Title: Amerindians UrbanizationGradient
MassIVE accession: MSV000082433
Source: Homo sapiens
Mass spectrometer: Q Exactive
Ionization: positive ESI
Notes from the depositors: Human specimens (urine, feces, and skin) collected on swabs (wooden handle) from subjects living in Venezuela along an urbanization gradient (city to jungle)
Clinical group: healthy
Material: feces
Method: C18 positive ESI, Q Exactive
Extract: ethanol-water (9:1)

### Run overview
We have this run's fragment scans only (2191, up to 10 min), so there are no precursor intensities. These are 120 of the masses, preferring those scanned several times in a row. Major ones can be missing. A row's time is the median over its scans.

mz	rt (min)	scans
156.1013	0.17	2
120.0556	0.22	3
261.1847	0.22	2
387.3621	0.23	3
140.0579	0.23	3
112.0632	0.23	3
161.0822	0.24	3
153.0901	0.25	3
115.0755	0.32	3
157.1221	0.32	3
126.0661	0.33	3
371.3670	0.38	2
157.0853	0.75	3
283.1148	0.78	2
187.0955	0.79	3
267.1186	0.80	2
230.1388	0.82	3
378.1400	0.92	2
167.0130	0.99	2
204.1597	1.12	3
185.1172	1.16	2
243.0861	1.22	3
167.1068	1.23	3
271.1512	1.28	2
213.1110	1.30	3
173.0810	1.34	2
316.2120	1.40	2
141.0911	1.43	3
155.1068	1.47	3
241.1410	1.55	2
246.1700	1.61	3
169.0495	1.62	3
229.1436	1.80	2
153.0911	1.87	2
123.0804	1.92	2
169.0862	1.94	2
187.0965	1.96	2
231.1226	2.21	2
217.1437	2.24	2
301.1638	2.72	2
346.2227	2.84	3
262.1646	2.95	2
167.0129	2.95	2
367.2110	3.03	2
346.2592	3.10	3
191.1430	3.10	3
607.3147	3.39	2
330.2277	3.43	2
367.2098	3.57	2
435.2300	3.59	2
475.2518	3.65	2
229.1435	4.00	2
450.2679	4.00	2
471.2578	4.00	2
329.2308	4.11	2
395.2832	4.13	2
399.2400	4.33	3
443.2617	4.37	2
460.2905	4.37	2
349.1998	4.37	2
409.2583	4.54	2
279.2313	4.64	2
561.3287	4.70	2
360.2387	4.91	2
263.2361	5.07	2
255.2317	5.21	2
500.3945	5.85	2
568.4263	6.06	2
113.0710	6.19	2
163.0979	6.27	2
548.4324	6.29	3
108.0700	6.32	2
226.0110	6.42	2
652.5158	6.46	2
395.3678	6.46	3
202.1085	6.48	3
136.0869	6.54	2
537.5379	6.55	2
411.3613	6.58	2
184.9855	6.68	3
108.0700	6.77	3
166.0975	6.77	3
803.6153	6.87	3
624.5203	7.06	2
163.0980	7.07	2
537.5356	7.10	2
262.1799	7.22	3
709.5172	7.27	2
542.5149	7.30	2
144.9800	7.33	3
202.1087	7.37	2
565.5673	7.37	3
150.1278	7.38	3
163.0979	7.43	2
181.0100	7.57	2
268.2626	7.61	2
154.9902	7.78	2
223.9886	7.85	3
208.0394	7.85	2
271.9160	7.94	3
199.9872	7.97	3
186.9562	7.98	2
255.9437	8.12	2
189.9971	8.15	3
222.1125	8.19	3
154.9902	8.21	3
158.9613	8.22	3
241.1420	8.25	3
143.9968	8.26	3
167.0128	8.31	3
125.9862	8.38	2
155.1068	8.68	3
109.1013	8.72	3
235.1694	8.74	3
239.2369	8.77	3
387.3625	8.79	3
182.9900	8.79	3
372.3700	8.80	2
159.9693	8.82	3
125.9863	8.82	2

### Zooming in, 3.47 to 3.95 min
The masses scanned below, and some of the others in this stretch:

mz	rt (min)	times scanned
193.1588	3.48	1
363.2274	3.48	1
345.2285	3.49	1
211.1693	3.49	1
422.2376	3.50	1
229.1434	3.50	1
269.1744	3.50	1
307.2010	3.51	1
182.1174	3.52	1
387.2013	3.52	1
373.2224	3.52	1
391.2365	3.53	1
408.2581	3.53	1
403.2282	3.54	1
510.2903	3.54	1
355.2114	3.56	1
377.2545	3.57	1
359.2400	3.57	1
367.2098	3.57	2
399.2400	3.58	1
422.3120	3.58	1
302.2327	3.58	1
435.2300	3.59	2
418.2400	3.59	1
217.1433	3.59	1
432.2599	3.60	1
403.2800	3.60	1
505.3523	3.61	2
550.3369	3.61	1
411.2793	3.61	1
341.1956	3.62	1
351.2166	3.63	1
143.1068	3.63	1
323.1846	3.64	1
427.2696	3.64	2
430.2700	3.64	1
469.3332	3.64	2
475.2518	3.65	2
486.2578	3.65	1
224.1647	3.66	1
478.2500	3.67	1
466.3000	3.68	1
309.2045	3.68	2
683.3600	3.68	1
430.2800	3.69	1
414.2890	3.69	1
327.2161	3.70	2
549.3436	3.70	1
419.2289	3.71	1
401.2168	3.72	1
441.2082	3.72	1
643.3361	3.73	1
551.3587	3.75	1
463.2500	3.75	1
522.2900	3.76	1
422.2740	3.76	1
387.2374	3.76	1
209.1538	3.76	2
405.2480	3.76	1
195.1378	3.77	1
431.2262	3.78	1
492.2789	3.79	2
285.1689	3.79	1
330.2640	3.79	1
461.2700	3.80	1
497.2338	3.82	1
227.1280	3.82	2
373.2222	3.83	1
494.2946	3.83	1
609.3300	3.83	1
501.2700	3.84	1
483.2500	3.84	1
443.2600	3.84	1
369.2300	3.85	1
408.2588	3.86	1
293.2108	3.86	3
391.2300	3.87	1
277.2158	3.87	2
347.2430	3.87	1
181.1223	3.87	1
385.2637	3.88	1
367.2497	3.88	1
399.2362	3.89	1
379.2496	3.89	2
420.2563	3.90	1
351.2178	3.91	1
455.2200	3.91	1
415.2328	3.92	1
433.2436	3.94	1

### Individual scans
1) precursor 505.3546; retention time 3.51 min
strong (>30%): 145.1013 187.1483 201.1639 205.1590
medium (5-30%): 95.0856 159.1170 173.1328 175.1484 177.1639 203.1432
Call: Likely formula C30H48O6 ([M+H]+, ion C30H49O6+). Likely class: Prenol lipids.
Chance of each structure for C30H48O6 [M+H]+: Myrianthic acid, CC1CCC2(C(=O)O)CCC3(C)C(=CCC4C5(C)CC(O)C(O)C(C)(CO)C5CCC43C)C2C1(C)O (0.15) | Arjungenin, CC1(C)CCC2(C(=O)O)CCC3(C)C(=CCC4C5(C)CC(O)C(O)C(C)(CO)C5CCC43C)C2C1O (0.10) | 1,2,3,19-Tetrahydroxyurs-12-en-28-oic acid, CC1CCC2(C(=O)O)CCC3(C)C(=CCC4C5(C)C(O)C(O)C(O)C(C)(C)C5CCC43C)C2C1(C)O (0.04) | not listed (0.71)

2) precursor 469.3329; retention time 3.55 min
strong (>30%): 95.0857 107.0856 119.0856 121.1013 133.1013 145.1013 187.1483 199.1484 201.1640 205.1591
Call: Likely formula C30H44O4 ([M+H]+, ion C30H45O4+). Likely class: Prenol lipids.

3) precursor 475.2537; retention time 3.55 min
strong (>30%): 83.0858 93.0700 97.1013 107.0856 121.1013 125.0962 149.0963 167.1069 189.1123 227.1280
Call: Fragments with one fitting formula: 107.0856 C8H11+, 97.1013 C7H13+, 93.0700 C7H9+, 83.0858 C6H11+. Tentative formulas, best first: C23H39O10+ 0.83.

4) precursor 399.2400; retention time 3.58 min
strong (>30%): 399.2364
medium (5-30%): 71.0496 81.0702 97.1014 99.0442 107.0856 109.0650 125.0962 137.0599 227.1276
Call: Fragments with one fitting formula: 107.0856 C8H11+, 97.1014 C7H13+, 81.0702 C6H9+, 71.0496 C4H7O+.

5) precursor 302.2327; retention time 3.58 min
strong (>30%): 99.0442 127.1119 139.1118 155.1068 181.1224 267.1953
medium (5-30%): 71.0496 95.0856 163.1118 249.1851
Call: Likely formula C16H28O4 ([M+NH4]+, ion C16H32NO4+).

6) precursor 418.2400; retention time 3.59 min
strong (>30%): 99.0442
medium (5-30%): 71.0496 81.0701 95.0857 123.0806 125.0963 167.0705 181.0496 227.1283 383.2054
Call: Likely formula C20H32O8 ([M+NH4]+, ion C20H36NO8+).

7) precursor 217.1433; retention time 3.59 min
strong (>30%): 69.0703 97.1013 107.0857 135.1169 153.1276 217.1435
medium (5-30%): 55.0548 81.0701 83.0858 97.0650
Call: Ion formula C11H21O4+; adduct and structure open.

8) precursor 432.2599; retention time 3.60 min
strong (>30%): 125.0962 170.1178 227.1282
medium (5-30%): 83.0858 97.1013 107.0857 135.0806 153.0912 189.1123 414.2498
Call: Likely formula C21H37NO8 ([M+H]+, ion C21H38NO8+).

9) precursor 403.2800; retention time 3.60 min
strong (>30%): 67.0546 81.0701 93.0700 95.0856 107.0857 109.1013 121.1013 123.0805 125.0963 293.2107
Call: Ion formula probably C20H39N2O6+. Another ion of the same compound would help confirm this.

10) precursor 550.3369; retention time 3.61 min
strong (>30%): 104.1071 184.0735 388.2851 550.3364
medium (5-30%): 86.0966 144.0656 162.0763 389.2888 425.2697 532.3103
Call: Precursor loses C6H10O5 to 388.2851. Fragments with one fitting formula: 144.0656 C6H10NO3+, 104.1071 C5H14NO+, 86.0966 C5H12N+. Commonly read as 104.1071 (choline), though other structures fit. Tentative formulas, best first: C30H48NO8+ 0.58.

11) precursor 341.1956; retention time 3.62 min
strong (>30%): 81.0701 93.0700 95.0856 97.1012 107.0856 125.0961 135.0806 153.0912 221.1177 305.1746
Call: Ion formula C18H29O6+; adduct and structure open.

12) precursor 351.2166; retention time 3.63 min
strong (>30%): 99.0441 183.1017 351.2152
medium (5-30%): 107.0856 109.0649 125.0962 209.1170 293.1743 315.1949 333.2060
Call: Ion formula C20H31O5+; adduct and structure open.

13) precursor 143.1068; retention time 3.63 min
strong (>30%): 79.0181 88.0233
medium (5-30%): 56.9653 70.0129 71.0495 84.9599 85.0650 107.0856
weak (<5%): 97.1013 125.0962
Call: Likely formula C8H14O2 ([M+H]+, ion C8H15O2+). Much of the strong signal is not assigned to this ion.

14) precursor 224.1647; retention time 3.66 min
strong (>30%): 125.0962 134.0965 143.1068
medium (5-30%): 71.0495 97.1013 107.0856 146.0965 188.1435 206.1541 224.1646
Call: Ion formula C13H22NO2+; adduct and structure open.

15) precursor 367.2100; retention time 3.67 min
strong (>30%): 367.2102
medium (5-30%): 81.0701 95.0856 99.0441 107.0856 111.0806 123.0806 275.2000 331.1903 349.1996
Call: Precursor loses H2O to 349.1996, 2 H2O to 331.1903. Ion formula probably C20H31O6+.

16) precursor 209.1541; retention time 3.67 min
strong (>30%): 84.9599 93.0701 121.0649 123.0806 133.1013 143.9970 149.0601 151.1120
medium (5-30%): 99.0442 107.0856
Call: Likely formula C13H20O2 ([M+H]+, ion C13H21O2+).

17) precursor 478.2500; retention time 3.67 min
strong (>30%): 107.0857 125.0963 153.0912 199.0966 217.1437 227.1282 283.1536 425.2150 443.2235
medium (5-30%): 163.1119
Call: Fragments with one fitting formula: 107.0857 C8H11+.

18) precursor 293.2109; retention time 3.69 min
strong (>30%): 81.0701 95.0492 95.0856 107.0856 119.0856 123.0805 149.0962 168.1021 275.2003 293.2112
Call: Precursor loses H2O to 275.2003. Ion formula C18H29O3+; adduct and structure open. Likely class: Fatty Acyls.

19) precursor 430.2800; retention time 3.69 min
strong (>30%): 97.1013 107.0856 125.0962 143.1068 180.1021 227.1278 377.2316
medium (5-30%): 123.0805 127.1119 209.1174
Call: Ion formula C22H40NO7+; adduct and structure open.

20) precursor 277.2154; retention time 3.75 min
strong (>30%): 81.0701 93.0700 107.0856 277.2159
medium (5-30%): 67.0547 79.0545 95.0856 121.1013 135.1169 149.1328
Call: Ion formula C18H29O2+; adduct and structure open.

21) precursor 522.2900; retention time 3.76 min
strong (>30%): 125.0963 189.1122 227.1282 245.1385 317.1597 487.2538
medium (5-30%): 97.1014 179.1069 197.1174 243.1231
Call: Precursor loses H2O + NH3 to 487.2538. Ion formula probably C24H44NO11+.

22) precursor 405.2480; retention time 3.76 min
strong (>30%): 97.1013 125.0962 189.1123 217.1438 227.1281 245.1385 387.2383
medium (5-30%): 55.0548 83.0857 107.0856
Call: Precursor loses H2O to 387.2383. Ion formula probably C20H37O8+.

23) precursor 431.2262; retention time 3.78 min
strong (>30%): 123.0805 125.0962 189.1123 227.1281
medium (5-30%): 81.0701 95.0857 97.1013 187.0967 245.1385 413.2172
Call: Precursor loses H2O to 413.2172. Ion formula probably C21H35O9+.

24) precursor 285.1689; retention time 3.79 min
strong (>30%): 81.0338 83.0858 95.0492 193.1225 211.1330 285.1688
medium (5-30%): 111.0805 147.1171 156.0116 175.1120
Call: Likely formula C15H24O5 ([M+H]+, ion C15H25O5+). Likely class: Fatty Acyls.
Chance of each structure for C15H24O5 [M+H]+: O=C(CCCCCCCc1ccco1)OCC(O)CO (in silico) (0.11) | CCC=CCC1C(=O)CCC1CC(=O)OCC(O)CO (0.10) | not listed (0.79)

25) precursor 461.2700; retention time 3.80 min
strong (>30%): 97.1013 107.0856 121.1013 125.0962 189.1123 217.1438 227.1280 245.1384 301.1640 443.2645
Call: Fragments with one fitting formula: 107.0856 C8H11+, 97.1013 C7H13+.

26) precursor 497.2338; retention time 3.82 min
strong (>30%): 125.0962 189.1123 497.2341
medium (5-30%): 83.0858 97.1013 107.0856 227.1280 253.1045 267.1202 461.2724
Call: Ion formula probably C23H38NaO10+.

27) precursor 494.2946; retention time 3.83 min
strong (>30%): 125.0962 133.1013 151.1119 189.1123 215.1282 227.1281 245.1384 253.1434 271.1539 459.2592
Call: Precursor loses H2O + NH3 to 459.2592. Ion formula probably C23H44NO10+.

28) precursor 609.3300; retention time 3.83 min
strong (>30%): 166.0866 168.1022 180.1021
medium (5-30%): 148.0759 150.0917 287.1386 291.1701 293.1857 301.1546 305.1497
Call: Ion formula C33H45N4O7+; adduct and structure open. Likely class: Tetrapyrroles and derivatives.

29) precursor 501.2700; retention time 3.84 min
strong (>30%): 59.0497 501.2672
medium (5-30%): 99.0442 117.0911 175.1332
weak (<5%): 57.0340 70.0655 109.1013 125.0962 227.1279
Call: Ion formula probably C25H41O10+. The call may need more than this one scan.

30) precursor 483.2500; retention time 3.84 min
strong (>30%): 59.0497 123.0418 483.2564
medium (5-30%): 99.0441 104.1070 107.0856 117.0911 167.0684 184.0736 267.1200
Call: Fragments with one fitting formula: 107.0856 C8H11+, 104.1070 C5H14NO+, 59.0497 C3H7O+. Commonly read as 104.1070 (choline), though other structures fit.

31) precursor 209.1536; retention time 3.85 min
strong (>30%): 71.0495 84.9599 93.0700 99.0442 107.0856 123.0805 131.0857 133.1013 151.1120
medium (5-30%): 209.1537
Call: Likely formula C13H20O2 ([M+H]+, ion C13H21O2+).
Chance of each structure for C13H20O2 [M+H]+: CC(=O)C=CC12OC1(C)CCCC2(C)C (0.11) | 3,5,5-trimethyl-4-(3-oxobutyl)cyclohex-2-en-1-one, CC(=O)CCC1C(C)=CC(=O)CC1(C)C (0.09) | not listed (0.80)

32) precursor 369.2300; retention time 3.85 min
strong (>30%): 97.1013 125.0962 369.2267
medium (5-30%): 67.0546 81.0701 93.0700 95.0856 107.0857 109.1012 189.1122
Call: Ion formula probably C20H33O6+.

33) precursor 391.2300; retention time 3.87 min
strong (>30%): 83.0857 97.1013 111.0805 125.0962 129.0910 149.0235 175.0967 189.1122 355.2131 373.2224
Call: Ion formula probably C19H35O8+.

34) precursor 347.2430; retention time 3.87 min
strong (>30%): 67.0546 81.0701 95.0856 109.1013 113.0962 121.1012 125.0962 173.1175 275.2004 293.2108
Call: Precursor loses 3 H2O to 293.2108. Fragments with one fitting formula: 109.1013 C8H13+, 95.0856 C7H11+, 81.0701 C6H9+, 67.0546 C5H7+.

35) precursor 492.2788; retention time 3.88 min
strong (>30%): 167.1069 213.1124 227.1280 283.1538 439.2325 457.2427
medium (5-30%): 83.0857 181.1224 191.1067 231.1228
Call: Precursor loses H2O + NH3 to 457.2427. Ion formula probably C23H42NO10+.

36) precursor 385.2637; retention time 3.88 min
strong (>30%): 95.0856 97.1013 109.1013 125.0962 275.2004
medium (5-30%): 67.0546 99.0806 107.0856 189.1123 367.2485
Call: Fragments with one fitting formula: 109.1013 C8H13+, 107.0856 C8H11+, 97.1013 C7H13+, 95.0856 C7H11+, 67.0546 C5H7+.

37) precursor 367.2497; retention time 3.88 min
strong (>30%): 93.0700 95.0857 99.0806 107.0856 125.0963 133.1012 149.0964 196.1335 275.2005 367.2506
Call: Likely formula C21H34O5 ([M+H]+, ion C21H35O5+).

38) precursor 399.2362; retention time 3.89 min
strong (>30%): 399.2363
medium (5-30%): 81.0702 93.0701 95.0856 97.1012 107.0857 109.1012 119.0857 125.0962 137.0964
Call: Likely formula C21H34O7 ([M+H]+, ion C21H35O7+). A better scan would help confirm this.

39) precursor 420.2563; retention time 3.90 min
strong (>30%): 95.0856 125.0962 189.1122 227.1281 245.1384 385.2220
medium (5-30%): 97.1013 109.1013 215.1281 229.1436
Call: Ion formula probably C20H38NO8+.

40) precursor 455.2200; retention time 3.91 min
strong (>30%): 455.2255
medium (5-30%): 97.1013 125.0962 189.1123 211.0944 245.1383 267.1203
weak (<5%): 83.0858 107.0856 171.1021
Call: Fragments with one fitting formula: 107.0856 C8H11+, 97.1013 C7H13+, 83.0858 C6H11+.

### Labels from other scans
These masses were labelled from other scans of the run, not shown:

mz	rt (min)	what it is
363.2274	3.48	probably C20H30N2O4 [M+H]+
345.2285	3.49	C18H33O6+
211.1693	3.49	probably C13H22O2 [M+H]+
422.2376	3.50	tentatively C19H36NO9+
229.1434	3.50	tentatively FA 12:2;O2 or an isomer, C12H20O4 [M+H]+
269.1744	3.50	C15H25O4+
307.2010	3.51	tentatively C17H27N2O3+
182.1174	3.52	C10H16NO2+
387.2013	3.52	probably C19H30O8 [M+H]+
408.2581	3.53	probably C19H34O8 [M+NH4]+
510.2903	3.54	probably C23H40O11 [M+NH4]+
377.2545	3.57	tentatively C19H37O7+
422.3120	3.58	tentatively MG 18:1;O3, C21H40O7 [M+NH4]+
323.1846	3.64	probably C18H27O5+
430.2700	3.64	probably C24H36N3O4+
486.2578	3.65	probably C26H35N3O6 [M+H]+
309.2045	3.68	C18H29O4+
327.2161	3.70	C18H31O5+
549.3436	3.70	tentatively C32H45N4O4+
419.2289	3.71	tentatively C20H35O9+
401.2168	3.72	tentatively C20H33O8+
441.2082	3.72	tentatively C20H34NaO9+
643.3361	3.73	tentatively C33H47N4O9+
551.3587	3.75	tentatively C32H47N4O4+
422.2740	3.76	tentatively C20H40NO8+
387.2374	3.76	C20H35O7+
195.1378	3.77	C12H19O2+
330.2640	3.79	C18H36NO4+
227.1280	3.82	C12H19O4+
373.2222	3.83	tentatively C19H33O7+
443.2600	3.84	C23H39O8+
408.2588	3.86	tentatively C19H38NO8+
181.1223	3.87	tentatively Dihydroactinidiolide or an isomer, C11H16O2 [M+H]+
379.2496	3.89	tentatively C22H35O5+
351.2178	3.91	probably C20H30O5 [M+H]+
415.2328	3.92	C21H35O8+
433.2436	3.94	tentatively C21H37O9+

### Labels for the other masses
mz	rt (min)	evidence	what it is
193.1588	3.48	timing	probably [M+H-H2O]+ of the molecule that gives 211.1693 (C13H22O2)
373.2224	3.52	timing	probably [M+H-H2O]+ of the molecule that gives 408.2581 (C19H34O8)
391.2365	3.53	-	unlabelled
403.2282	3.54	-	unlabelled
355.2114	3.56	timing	probably [M+H-2H2O]+ of the molecule that gives 408.2581 (C19H34O8)
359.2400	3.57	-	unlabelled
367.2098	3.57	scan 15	tentatively C20H31O6+
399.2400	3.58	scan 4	unlabelled
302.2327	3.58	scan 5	probably C16H28O4 [M+NH4]+
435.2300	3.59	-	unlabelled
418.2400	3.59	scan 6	probably C20H32O8 [M+NH4]+
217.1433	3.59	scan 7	C11H21O4+
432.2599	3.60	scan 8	probably C21H37NO8 [M+H]+
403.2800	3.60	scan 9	tentatively C20H39N2O6+
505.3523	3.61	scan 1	probably C30H48O6 [M+H]+
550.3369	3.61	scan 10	unlabelled
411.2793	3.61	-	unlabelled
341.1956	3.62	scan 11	C18H29O6+
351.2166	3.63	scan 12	C20H31O5+
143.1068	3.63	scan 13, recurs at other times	probably C8H14O2 [M+H]+ (the spectrum may be mixed) (perhaps background, or a peak's tail)
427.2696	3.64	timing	probably [M+Na]+ of the molecule that gives 422.3120 (tentatively MG 18:1;O3)
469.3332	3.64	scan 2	probably C30H44O4 [M+H]+
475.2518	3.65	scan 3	unlabelled
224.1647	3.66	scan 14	C13H22NO2+
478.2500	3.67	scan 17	unlabelled
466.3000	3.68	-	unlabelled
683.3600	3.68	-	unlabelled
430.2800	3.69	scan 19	C22H40NO7+
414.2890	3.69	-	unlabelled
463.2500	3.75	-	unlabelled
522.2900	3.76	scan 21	tentatively C24H44NO11+
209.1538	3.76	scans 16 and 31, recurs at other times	probably C13H20O2 [M+H]+ (perhaps background, or a peak's tail)
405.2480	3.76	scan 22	tentatively C20H37O8+
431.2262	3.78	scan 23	tentatively C21H35O9+
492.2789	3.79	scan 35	tentatively C23H42NO10+
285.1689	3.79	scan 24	probably C15H24O5 [M+H]+
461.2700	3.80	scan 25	unlabelled
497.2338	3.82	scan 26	tentatively C23H38NaO10+
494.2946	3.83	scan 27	tentatively C23H44NO10+
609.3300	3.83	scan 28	C33H45N4O7+
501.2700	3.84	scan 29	tentatively C25H41O10+
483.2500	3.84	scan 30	unlabelled
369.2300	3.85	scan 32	tentatively C20H33O6+
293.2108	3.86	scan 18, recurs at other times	C18H29O3+ (perhaps background, or a peak's tail)
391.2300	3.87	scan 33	tentatively C19H35O8+
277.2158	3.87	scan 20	C18H29O2+
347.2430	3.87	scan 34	unlabelled
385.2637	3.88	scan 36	unlabelled
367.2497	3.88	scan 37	probably C21H34O5 [M+H]+
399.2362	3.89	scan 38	probably C21H34O7 [M+H]+
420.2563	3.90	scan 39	tentatively C20H38NO8+
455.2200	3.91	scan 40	unlabelled

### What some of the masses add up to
- At 3.49 min, 2 masses probably come from one molecule, C13H22O2: 211.1693 [M+H]+ and 193.1588 [M+H-H2O]+.
- At 3.53 min, 3 masses probably come from one molecule, C19H34O8: 408.2581 [M+NH4]+, 373.2224 [M+H-H2O]+ and 355.2114 [M+H-2H2O]+.
- At 3.58 min, 2 masses probably come from one molecule, tentatively MG 18:1;O3 (C21H40O7): 422.3120 [M+NH4]+ and 427.2696 [M+Na]+.